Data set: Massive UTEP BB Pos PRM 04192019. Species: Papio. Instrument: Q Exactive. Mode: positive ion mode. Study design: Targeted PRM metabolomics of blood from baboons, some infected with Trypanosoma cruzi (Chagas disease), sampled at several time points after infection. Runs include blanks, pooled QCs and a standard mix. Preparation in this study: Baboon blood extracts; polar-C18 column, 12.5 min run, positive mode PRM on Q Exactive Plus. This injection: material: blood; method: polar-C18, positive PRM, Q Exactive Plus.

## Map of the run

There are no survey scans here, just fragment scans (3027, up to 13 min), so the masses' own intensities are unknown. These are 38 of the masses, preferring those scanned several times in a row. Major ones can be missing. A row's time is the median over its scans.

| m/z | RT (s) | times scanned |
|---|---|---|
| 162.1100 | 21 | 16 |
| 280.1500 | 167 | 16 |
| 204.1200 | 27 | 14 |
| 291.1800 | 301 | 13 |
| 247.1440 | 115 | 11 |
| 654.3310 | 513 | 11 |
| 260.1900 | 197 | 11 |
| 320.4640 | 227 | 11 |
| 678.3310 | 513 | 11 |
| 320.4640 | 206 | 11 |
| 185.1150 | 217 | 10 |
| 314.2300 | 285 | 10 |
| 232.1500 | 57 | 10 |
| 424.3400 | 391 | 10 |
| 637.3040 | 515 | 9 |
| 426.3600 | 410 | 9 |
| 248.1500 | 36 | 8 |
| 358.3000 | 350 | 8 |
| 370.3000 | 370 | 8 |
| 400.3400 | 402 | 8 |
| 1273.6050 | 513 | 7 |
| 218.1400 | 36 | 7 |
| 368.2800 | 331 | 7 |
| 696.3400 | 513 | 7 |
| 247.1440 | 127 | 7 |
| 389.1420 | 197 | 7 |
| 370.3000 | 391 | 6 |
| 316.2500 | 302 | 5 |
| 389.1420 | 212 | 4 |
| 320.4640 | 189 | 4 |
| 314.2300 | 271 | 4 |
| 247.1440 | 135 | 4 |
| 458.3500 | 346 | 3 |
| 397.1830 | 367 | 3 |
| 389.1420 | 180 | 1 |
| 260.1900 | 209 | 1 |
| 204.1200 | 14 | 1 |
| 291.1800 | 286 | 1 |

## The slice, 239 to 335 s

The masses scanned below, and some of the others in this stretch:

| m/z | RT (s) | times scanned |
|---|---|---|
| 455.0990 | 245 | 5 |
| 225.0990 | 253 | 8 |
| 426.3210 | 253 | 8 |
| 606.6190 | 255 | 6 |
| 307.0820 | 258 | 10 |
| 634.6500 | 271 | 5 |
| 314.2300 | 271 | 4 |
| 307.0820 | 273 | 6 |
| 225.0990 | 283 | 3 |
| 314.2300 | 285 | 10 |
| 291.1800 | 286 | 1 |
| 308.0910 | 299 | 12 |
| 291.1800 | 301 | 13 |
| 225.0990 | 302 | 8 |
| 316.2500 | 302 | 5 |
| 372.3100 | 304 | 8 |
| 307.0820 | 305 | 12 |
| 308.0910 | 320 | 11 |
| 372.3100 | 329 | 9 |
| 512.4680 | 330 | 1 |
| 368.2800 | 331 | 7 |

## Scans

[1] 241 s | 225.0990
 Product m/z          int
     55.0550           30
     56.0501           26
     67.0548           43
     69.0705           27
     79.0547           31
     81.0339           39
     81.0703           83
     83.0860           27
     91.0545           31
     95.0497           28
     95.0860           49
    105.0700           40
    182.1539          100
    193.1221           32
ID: By mass alone: 105.0700 C8H9+, 95.0860 C7H11+, 91.0545 C7H7+, 83.0860 C6H11+, 81.0703 C6H9+, 79.0547 C6H7+, 69.0705 C5H9+, 67.0548 C5H7+, 56.0501 C3H6N+, 55.0550 C4H7+.

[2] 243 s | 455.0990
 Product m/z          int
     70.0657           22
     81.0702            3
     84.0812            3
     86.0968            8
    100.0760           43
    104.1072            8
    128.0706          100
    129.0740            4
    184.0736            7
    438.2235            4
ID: By mass alone: 104.1072 C5H14NO+, 86.0968 C5H12N+, 70.0657 C4H8N+.

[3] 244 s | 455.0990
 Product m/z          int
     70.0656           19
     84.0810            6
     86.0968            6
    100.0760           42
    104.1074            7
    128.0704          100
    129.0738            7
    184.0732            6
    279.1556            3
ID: By mass alone: 104.1074 C5H14NO+, 86.0968 C5H12N+, 84.0810 C5H10N+, 70.0656 C4H8N+.

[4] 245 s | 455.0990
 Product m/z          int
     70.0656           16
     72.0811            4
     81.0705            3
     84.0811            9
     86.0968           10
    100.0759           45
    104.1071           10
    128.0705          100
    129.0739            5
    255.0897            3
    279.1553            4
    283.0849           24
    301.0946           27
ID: By mass alone: 104.1071 C5H14NO+, 86.0968 C5H12N+, 84.0811 C5H10N+, 70.0656 C4H8N+.

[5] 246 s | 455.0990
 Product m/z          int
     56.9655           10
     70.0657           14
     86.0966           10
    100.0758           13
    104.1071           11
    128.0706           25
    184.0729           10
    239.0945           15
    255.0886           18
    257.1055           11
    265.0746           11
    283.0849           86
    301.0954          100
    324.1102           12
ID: Reads as metal adduct ion.

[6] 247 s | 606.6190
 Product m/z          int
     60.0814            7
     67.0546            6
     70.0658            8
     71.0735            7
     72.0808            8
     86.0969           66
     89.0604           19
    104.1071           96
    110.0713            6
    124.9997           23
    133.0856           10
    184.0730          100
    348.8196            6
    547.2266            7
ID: By mass alone: 104.1071 C5H14NO+, 89.0604 C4H9O2+, 86.0969 C5H12N+, 72.0808 C4H10N+, 70.0658 C4H8N+, 67.0546 C5H7+, 60.0814 C3H10N+.

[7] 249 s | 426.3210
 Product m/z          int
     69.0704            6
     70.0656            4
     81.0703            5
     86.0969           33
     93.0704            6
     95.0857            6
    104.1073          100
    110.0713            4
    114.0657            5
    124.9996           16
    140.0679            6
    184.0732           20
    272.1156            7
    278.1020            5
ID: By mass alone: 104.1073 C5H14NO+, 95.0857 C7H11+, 93.0704 C7H9+, 86.0969 C5H12N+, 69.0704 C5H9+.

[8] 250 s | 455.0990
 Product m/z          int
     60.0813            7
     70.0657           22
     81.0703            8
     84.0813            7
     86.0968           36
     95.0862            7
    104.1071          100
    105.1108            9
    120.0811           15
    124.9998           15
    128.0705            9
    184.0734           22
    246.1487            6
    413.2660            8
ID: By mass alone: 120.0811 C8H10N+, 104.1071 C5H14NO+, 95.0862 C7H11+, 86.0968 C5H12N+, 84.0813 C5H10N+, 81.0703 C6H9+, 70.0657 C4H8N+, 60.0813 C3H10N+.

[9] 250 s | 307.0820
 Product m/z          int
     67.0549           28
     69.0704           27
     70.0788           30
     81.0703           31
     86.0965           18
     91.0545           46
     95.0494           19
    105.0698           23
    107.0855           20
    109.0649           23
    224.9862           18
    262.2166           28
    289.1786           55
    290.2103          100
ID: Ion formula C16H11N4O3+; adduct and structure open. This scan alone may not settle the call.

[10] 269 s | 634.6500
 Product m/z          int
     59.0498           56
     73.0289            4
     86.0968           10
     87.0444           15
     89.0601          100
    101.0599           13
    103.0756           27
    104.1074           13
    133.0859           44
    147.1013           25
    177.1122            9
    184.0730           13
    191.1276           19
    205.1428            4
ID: By mass alone: 104.1074 C5H14NO+, 89.0601 C4H9O2+, 87.0444 C4H7O2+, 86.0968 C5H12N+, 59.0498 C3H7O+.

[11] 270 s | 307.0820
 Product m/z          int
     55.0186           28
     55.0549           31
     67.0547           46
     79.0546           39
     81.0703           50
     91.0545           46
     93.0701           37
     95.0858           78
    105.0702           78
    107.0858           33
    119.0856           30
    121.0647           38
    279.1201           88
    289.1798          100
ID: Tentative composition C16H11N4O3+. The call may need more than this one scan.

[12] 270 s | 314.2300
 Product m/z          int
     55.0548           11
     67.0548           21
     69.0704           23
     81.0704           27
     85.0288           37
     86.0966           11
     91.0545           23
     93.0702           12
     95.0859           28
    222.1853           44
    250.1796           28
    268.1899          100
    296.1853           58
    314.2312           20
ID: Tentative composition C17H32NO4+. This scan alone may not settle the call.
Peak formulas, by exact mass: m/z 314.2312 C17H32NO4+ (precursor) | m/z 268.1899 C15H26NO3+ | m/z 250.1796 C15H24NO2+ | m/z 222.1853 C14H24NO+ | m/z 95.0859 C7H11+ | m/z 93.0702 C7H9+ | m/z 91.0545 C7H7+ | m/z 86.0966 C5H12N+ | m/z 85.0288 C4H5O2+ | m/z 81.0704 C6H9+ | m/z 69.0704 C5H9+ | m/z 67.0548 C5H7+ | m/z 55.0548 C4H7+

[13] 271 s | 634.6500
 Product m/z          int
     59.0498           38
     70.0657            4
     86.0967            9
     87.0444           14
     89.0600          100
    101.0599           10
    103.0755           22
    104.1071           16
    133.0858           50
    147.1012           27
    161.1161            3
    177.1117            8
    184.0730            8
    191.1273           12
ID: By mass alone: 104.1071 C5H14NO+, 89.0600 C4H9O2+, 87.0444 C4H7O2+, 86.0967 C5H12N+, 59.0498 C3H7O+.

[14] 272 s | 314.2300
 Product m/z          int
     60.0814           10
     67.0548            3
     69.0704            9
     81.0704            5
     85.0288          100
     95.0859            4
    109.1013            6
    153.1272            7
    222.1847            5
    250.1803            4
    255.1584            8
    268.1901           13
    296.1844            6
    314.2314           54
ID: Tentative composition C17H32NO4+.
Peak formulas, by exact mass: m/z 314.2314 C17H32NO4+ (precursor) | m/z 268.1901 C15H26NO3+ | m/z 255.1584 C14H23O4+ | m/z 222.1847 C14H24NO+ | m/z 153.1272 C10H17O+ | m/z 109.1013 C8H13+ | m/z 95.0859 C7H11+ | m/z 85.0288 C4H5O2+ | m/z 81.0704 C6H9+ | m/z 69.0704 C5H9+ | m/z 60.0814 C3H10N+

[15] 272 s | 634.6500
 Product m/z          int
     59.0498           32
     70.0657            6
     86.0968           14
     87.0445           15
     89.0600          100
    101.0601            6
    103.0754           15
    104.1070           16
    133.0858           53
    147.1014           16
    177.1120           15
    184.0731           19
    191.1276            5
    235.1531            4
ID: By mass alone: 104.1070 C5H14NO+, 89.0600 C4H9O2+, 87.0445 C4H7O2+, 86.0968 C5H12N+, 70.0657 C4H8N+, 59.0498 C3H7O+.

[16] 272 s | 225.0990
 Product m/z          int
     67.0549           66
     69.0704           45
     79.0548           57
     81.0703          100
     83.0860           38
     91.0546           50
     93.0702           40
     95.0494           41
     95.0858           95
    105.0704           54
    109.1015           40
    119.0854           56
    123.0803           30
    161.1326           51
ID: By mass alone: 109.1015 C8H13+, 105.0704 C8H9+, 95.0858 C7H11+, 93.0702 C7H9+, 91.0546 C7H7+, 83.0860 C6H11+, 81.0703 C6H9+, 79.0548 C6H7+, 69.0704 C5H9+, 67.0549 C5H7+. Formula candidates: C9H13N4O3+, score 0.08. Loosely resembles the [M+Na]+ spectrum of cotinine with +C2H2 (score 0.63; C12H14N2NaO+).

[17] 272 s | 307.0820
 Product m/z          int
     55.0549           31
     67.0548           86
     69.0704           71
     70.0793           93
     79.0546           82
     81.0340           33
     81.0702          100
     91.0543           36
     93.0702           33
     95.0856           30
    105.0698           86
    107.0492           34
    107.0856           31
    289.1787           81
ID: Tentative composition C16H11N4O3+. The call may need more than this one scan.

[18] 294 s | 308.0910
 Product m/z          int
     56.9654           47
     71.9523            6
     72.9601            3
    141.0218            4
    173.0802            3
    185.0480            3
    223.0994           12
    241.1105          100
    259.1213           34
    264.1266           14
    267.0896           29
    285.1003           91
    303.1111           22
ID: Reads as metal adduct ion.

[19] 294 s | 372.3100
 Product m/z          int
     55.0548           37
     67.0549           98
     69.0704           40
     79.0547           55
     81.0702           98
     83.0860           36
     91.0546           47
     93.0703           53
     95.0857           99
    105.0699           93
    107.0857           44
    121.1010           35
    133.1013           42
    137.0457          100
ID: Ion formula C21H42NO4+; adduct and structure open. This scan alone may not settle the call.
Peak formulas, by exact mass: m/z 133.1013 C10H13+ | m/z 121.1010 C9H13+ | m/z 107.0857 C8H11+ | m/z 105.0699 C8H9+ | m/z 95.0857 C7H11+ | m/z 93.0703 C7H9+ | m/z 91.0546 C7H7+ | m/z 83.0860 C6H11+ | m/z 81.0702 C6H9+ | m/z 79.0547 C6H7+ | m/z 69.0704 C5H9+ | m/z 67.0549 C5H7+ | m/z 55.0548 C4H7+

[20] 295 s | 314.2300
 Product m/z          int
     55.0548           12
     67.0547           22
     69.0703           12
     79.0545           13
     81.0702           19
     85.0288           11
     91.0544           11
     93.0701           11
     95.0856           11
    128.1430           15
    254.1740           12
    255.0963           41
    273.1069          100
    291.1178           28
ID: By mass alone: 128.1430 C8H18N+, 95.0856 C7H11+, 93.0701 C7H9+, 91.0544 C7H7+, 85.0288 C4H5O2+, 81.0702 C6H9+, 79.0545 C6H7+, 69.0703 C5H9+, 67.0547 C5H7+, 55.0548 C4H7+.

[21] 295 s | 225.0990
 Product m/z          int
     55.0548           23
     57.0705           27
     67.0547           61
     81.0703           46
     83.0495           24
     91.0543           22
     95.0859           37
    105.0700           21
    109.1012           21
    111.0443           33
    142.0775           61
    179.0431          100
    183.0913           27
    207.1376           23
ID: By mass alone: 105.0700 C8H9+, 95.0859 C7H11+, 91.0543 C7H7+, 81.0703 C6H9+, 67.0547 C5H7+, 57.0705 C4H9+, 55.0548 C4H7+.

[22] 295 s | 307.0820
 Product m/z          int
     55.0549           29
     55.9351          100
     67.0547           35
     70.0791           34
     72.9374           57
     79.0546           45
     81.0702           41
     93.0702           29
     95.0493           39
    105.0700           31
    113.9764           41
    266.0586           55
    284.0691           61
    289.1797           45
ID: By mass alone: 105.0700 C8H9+, 93.0702 C7H9+, 81.0702 C6H9+, 79.0546 C6H7+, 67.0547 C5H7+, 55.0549 C4H7+.

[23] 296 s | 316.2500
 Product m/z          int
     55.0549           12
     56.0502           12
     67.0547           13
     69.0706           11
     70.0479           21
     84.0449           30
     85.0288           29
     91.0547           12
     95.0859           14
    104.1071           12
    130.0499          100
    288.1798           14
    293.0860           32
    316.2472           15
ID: Ion formula C17H34NO4+; adduct and structure open. Class: Fatty Acyls. This scan alone may not settle the call.
Peak formulas, by exact mass: m/z 316.2472 C17H34NO4+ (precursor) | m/z 130.0499 C5H8NO3+ | m/z 104.1071 C5H14NO+ | m/z 95.0859 C7H11+ | m/z 91.0547 C7H7+ | m/z 85.0288 C4H5O2+ | m/z 84.0449 C4H6NO+ | m/z 69.0706 C5H9+ | m/z 67.0547 C5H7+ | m/z 56.0502 C3H6N+ | m/z 55.0549 C4H7+

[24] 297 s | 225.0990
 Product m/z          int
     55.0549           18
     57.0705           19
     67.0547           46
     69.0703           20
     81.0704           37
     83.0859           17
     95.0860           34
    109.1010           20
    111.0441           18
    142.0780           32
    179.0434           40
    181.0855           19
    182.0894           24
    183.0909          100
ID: By mass alone: 95.0860 C7H11+, 83.0859 C6H11+, 81.0704 C6H9+, 69.0703 C5H9+, 67.0547 C5H7+, 57.0705 C4H9+, 55.0549 C4H7+.

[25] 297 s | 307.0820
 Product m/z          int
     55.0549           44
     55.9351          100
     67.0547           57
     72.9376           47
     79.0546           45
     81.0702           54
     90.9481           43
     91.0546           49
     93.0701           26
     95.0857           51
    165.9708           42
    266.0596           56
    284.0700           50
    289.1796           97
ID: Tentative composition C15H15O7+. The call may need more than this one scan.

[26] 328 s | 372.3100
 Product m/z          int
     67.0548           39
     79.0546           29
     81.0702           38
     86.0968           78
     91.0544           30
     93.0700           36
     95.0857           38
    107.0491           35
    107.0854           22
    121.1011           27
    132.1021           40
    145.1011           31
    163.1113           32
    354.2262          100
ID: Tentative composition C21H42NO4+. This scan alone may not settle the call.
Peak formulas, by exact mass: m/z 163.1113 C11H15O+ | m/z 145.1011 C11H13+ | m/z 132.1021 C6H14NO2+ | m/z 121.1011 C9H13+ | m/z 107.0854 C8H11+ | m/z 107.0491 C7H7O+ | m/z 95.0857 C7H11+ | m/z 93.0700 C7H9+ | m/z 91.0544 C7H7+ | m/z 86.0968 C5H12N+ | m/z 81.0702 C6H9+ | m/z 79.0546 C6H7+ | m/z 67.0548 C5H7+

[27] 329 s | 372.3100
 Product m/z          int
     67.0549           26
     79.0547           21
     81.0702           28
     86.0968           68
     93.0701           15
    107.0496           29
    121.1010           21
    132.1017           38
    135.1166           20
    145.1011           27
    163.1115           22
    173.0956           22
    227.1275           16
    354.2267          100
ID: Tentative composition C21H42NO4+. This scan alone may not settle the call.
Peak formulas, by exact mass: m/z 173.0956 C12H13O+ | m/z 163.1115 C11H15O+ | m/z 145.1011 C11H13+ | m/z 135.1166 C10H15+ | m/z 132.1017 C6H14NO2+ | m/z 121.1010 C9H13+ | m/z 107.0496 C7H7O+ | m/z 93.0701 C7H9+ | m/z 86.0968 C5H12N+ | m/z 81.0702 C6H9+ | m/z 79.0547 C6H7+ | m/z 67.0549 C5H7+

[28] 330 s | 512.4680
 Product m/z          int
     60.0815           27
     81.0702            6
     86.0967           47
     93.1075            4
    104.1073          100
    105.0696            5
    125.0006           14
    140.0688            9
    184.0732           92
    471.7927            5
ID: By mass alone: 104.1073 C5H14NO+, 86.0967 C5H12N+, 81.0702 C6H9+, 60.0815 C3H10N+.

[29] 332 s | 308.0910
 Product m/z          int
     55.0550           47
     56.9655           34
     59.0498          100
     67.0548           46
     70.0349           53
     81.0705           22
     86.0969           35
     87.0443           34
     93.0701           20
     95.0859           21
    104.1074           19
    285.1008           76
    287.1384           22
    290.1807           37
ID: By mass alone: 104.1074 C5H14NO+, 95.0859 C7H11+, 93.0701 C7H9+, 87.0443 C4H7O2+, 86.0969 C5H12N+, 81.0705 C6H9+, 67.0548 C5H7+, 59.0498 C3H7O+, 55.0550 C4H7+.

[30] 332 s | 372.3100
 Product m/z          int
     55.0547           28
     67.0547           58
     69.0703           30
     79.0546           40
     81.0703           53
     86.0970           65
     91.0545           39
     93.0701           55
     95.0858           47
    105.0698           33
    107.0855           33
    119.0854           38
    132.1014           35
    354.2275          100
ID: Tentative composition C21H42NO4+. This scan alone may not settle the call.
Peak formulas, by exact mass: m/z 132.1014 C6H14NO2+ | m/z 119.0854 C9H11+ | m/z 107.0855 C8H11+ | m/z 105.0698 C8H9+ | m/z 95.0858 C7H11+ | m/z 93.0701 C7H9+ | m/z 91.0545 C7H7+ | m/z 86.0970 C5H12N+ | m/z 81.0703 C6H9+ | m/z 79.0546 C6H7+ | m/z 69.0703 C5H9+ | m/z 67.0547 C5H7+ | m/z 55.0547 C4H7+

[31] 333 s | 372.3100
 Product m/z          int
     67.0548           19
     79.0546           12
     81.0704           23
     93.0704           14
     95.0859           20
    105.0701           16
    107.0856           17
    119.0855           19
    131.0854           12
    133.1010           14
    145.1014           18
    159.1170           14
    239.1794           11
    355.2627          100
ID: Ion formula C21H42NO4+; adduct and structure open. This scan alone may not settle the call.
Peak formulas, by exact mass: m/z 159.1170 C12H15+ | m/z 145.1014 C11H13+ | m/z 133.1010 C10H13+ | m/z 131.0854 C10H11+ | m/z 119.0855 C9H11+ | m/z 107.0856 C8H11+ | m/z 105.0701 C8H9+ | m/z 95.0859 C7H11+ | m/z 93.0704 C7H9+ | m/z 81.0704 C6H9+ | m/z 79.0546 C6H7+ | m/z 67.0548 C5H7+

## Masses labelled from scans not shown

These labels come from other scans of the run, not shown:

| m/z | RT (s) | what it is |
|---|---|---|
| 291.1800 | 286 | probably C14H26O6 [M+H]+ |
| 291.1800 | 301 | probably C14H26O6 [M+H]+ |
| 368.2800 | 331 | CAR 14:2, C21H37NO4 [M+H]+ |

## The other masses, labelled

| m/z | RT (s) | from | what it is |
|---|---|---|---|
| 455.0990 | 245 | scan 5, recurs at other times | probably a metal adduct ion (perhaps background, or a peak's tail) |
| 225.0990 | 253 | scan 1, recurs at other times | unknown (perhaps background, or a peak's tail) |
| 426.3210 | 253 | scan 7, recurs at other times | unknown (perhaps background, or a peak's tail) |
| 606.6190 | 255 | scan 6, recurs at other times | unknown (perhaps background, or a peak's tail) |
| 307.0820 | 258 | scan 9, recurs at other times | probably C16H11N4O3+ (perhaps background, or a peak's tail) |
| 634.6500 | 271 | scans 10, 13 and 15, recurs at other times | unknown (perhaps background, or a peak's tail) |
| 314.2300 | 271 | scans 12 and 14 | tentatively C17H32NO4+ |
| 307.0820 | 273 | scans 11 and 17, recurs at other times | tentatively C16H11N4O3+ (perhaps background, or a peak's tail) |
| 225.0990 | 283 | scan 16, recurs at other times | unknown (perhaps background, or a peak's tail) |
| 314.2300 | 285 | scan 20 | unknown |
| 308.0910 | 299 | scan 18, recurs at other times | probably a metal adduct ion (perhaps background, or a peak's tail) |
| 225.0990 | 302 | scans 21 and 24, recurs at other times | unknown (perhaps background, or a peak's tail) |
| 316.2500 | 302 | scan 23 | probably C17H34NO4+ |
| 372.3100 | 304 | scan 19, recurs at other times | probably C21H42NO4+ (perhaps background, or a peak's tail) |
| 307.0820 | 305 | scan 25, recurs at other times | tentatively C15H15O7+ (perhaps background, or a peak's tail) |
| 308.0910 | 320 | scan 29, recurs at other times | unknown (perhaps background, or a peak's tail) |
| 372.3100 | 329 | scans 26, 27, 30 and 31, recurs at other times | tentatively C21H42NO4+ (perhaps background, or a peak's tail) |
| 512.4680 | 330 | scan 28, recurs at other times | unknown (perhaps background, or a peak's tail) |